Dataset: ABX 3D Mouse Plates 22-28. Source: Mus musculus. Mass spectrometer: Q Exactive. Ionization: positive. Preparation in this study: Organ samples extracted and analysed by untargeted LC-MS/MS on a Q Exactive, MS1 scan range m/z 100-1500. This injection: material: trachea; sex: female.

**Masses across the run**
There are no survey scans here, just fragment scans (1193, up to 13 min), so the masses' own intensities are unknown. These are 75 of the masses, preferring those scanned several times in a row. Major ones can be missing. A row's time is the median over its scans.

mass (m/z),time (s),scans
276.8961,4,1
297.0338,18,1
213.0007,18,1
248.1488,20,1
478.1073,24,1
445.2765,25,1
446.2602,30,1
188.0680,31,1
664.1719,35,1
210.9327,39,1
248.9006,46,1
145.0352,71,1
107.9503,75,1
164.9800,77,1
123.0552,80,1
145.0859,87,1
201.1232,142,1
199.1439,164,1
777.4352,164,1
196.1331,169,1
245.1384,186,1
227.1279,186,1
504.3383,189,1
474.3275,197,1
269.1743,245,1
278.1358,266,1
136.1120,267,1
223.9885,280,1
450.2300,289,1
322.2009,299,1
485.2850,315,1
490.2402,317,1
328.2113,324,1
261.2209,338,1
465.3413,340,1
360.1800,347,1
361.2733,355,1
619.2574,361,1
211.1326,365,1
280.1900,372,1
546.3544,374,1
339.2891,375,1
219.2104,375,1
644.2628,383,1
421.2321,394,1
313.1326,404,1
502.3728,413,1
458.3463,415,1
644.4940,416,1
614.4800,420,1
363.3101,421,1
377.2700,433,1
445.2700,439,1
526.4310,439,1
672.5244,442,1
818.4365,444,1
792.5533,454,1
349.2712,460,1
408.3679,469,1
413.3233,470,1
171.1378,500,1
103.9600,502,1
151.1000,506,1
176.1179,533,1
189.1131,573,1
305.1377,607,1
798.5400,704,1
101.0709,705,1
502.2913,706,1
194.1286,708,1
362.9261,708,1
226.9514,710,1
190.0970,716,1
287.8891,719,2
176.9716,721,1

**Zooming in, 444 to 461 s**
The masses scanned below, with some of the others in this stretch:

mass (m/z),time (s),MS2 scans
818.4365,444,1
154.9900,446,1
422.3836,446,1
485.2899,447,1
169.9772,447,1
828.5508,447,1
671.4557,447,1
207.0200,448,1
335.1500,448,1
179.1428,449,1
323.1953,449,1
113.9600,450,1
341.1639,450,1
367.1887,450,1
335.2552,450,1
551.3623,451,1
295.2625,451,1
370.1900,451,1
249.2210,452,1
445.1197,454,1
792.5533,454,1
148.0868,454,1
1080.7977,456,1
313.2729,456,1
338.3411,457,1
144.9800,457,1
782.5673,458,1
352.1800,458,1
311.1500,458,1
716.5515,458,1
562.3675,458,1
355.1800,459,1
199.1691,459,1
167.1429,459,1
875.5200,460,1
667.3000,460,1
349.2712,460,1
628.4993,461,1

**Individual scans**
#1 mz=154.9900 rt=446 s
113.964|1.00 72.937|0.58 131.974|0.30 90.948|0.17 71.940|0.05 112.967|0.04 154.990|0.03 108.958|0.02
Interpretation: Likely inorganic or metal-containing ion.

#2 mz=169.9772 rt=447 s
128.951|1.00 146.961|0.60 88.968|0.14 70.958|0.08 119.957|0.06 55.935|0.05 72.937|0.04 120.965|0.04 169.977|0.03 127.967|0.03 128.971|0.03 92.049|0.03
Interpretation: Likely inorganic or metal-containing ion.

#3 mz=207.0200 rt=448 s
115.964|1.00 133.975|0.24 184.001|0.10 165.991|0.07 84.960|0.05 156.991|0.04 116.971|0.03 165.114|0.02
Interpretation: Likely inorganic or metal-containing ion. This scan alone may not settle the call.

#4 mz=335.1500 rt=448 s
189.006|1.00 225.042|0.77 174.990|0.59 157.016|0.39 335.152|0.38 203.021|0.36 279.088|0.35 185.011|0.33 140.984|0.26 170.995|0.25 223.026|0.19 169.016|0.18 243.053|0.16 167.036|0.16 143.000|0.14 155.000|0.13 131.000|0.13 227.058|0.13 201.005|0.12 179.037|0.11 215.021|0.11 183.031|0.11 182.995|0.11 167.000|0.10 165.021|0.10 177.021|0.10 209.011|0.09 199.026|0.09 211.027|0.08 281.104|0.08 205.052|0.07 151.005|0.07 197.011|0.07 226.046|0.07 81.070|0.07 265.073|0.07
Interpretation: Probably not a sample metabolite as such: nickel adduct ion, NiC16H27N3O+.

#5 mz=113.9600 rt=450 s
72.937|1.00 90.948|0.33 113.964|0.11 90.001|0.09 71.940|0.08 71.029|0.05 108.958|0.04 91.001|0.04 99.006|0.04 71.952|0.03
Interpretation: Likely inorganic or metal-containing ion.

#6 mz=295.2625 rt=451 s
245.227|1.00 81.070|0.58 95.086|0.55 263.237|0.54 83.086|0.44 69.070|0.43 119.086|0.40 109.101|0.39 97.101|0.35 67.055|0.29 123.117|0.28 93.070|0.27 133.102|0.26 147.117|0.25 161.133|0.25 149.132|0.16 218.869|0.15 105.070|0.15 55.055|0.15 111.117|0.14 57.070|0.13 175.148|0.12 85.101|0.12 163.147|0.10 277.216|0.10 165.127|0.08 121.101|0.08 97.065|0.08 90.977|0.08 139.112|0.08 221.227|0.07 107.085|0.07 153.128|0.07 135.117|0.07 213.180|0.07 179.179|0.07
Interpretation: Tentatively the lipid FA 18:1;O methyl ester (C19H36O3, [M+H-H2O]+).
Assigned peaks:
  263.237 C18H31O+ (CH4O lost)
  245.227 C18H29+
  221.227 C16H29+ (C3H6O2 lost)
  179.179 C13H23+
  165.127 C11H17O+
  163.147 C12H19+
  161.133 C12H17+
  153.128 C10H17O+
  149.132 C11H17+
  147.117 C11H15+
  139.112 C9H15O+
  135.117 C10H15+
  133.102 C10H13+
  123.117 C9H15+
  121.101 C9H13+
  119.086 C9H11+
  111.117 C8H15+
  109.101 C8H13+
  107.085 C8H11+
  105.070 C8H9+
  97.101 C7H13+
  97.065 C6H9O+
  95.086 C7H11+
  93.070 C7H9+
  85.101 C6H13+
  83.086 C6H11+
  81.070 C6H9+
  69.070 C5H9+
  67.055 C5H7+
  57.070 C4H9+
  55.055 C4H7+

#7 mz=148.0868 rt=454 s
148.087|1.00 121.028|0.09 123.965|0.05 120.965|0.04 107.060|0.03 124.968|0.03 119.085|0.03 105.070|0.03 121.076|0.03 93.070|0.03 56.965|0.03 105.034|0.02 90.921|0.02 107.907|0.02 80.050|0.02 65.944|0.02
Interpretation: Ion formula probably C8H10N3+.

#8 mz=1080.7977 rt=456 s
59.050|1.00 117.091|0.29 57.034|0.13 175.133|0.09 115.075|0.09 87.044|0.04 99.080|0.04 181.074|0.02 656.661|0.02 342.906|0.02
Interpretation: Tentatively CC(O)COC(C)COC(C)COC(C)COC(C)COC(C)COC(C)COC(C)COC(C)COC(C)COC(C)COC(C)COC(C)COC(C)COC(C)COC(C)COC(C)COC(C)CO (C54H110O19, [M+NH4]+). Likely class: Organooxygen compounds.
Assigned peaks:
  175.133 C9H19O3+
  117.091 C6H13O2+
  115.075 C6H11O2+
  87.044 C4H7O2+
  59.050 C3H7O+
  57.034 C3H5O+
Candidates for C54H110O19 [M+NH4]+, with the chance of each:
  CC(O)COC(C)COC(C)COC(C)COC(C)COC(C)COC(C)COC(C)COC(C)COC(C)COC(C)COC(C)COC(C)COC(C)COC(C)COC(C)COC(C)COC(C)CO 0.56
  other 0.44

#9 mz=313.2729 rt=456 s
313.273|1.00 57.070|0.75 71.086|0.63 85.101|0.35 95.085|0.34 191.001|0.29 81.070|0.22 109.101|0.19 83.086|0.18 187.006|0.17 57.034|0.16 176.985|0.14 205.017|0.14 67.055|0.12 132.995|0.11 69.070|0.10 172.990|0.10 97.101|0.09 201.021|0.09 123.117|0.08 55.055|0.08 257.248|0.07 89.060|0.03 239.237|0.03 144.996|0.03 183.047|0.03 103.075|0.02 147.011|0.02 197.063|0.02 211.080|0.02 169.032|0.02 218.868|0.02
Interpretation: Likely the lipid MG 16:0 (C19H38O4, [M+H-H2O]+).
Assigned peaks:
  313.273 C19H37O3+ precursor
  257.248 C16H33O2+ (C3H4O lost)
  239.237 C16H31O+ (C3H6O2 lost)
  123.117 C9H15+
  109.101 C8H13+
  97.101 C7H13+
  95.085 C7H11+
  85.101 C6H13+
  83.086 C6H11+
  81.070 C6H9+
  71.086 C5H11+
  69.070 C5H9+
  67.055 C5H7+
  57.070 C4H9+
  57.034 C3H5O+
  55.055 C4H7+

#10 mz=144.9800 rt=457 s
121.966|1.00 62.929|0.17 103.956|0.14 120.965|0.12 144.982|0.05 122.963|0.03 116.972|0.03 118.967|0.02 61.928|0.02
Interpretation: Likely inorganic or metal-containing ion.

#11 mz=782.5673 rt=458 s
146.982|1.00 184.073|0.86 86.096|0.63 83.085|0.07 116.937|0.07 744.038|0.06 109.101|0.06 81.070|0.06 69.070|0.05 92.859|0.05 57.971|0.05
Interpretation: Likely formula C42H82NO8P ([M+Na]+, ion C42H82NNaO8P+). Likely class: Glycerophospholipids.
Assigned peaks:
  146.982 C2H5NaO4P+
  109.101 C8H13+
  86.096 C5H12N+
  83.085 C6H11+
  81.070 C6H9+
  69.070 C5H9+

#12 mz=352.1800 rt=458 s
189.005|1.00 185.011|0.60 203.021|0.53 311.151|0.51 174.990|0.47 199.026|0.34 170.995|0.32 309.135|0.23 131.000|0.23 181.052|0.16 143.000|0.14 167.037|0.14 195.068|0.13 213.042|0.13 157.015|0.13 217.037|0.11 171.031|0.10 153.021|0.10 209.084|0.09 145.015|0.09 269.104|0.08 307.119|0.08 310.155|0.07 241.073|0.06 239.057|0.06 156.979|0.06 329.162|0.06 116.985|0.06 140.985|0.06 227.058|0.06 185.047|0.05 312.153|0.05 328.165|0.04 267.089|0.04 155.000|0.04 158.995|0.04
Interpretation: Likely metal adduct ion.

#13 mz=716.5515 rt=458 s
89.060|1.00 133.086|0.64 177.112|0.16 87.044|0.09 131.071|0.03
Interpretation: Likely formula C36H74O12 ([M+NH4]+, ion C36H78NO12+). Likely class: Organooxygen compounds.
Assigned peaks:
  177.112 C8H17O4+
  133.086 C6H13O3+
  89.060 C4H9O2+
  87.044 C4H7O2+
Candidates for C36H74O12 [M+NH4]+, with the chance of each:
  CCCCCCCCCCCCCCOCCOCCOCCOCCOCCOCCOCCOCCOCCOCCOCCO 0.46
  other 0.54

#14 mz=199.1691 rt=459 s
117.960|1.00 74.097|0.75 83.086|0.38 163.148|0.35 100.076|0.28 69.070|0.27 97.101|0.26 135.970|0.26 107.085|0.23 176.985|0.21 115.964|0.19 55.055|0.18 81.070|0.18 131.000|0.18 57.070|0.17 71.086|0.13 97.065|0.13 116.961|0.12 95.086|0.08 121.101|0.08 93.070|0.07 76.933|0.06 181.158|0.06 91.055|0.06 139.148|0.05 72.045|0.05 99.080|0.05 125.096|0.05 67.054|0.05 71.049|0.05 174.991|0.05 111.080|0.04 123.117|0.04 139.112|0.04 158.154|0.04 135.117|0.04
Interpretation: Composition C12H23O2+; not identified further. Much of the strong signal is not assigned to this ion.

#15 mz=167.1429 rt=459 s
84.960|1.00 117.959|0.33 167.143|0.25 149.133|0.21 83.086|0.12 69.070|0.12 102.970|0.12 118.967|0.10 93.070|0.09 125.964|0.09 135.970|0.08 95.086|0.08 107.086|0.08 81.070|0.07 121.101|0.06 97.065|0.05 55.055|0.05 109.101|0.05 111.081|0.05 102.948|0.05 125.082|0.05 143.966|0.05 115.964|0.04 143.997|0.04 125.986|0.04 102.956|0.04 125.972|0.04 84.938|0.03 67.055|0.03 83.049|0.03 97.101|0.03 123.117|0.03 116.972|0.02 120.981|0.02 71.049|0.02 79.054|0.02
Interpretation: Composition C11H19O+; not identified further. Much of the strong signal is not assigned to this ion.

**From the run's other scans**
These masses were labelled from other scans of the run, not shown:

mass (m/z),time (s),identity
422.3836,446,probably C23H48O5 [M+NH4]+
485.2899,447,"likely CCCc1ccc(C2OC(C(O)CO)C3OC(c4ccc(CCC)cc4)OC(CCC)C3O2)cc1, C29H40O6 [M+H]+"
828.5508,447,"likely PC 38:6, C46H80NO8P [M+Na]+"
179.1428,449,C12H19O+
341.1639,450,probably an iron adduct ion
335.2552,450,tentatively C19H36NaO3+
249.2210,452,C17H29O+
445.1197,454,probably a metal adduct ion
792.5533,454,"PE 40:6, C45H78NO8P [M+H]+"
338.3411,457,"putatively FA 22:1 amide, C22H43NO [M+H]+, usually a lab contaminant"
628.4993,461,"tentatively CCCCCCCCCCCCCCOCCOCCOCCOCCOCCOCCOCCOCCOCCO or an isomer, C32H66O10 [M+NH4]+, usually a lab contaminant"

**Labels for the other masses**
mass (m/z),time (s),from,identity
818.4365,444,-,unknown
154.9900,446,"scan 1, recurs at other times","probably an inorganic or metal-containing ion (perhaps background, or a peak's tail)"
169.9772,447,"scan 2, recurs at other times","probably an inorganic or metal-containing ion (perhaps background, or a peak's tail)"
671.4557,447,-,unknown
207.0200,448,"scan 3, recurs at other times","probably an inorganic or metal-containing ion (perhaps background, or a peak's tail)"
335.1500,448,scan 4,probably a nickel adduct ion
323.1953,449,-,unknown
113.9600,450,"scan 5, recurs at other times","probably an inorganic or metal-containing ion (perhaps background, or a peak's tail)"
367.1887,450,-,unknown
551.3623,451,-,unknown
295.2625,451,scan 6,"tentatively FA 18:1;O methyl ester, C19H36O3 [M+H-H2O]+"
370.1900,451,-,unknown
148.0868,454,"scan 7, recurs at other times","tentatively C8H10N3+ (perhaps background, or a peak's tail)"
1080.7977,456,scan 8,"tentatively CC(O)COC(C)COC(C)COC(C)COC(C)COC(C)COC(C)COC(C)COC(C)COC(C)COC(C)COC(C)COC(C)COC(C)COC(C)COC(C)COC(C)COC(C)CO, C54H110O19 [M+NH4]+, usually a lab contaminant"
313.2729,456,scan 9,"likely MG 16:0, C19H38O4 [M+H-H2O]+"
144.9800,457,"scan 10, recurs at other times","probably an inorganic or metal-containing ion (perhaps background, or a peak's tail)"
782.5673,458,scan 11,probably C42H82NO8P [M+Na]+
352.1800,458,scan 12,probably a metal adduct ion
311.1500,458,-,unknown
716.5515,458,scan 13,"probably C36H74O12 [M+NH4]+, in a PEG-type series, so probably a contaminant"
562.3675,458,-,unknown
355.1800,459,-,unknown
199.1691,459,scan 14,probably C12H23O2+ (the spectrum may be mixed)
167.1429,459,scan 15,probably C11H19O+ (the spectrum may be mixed)
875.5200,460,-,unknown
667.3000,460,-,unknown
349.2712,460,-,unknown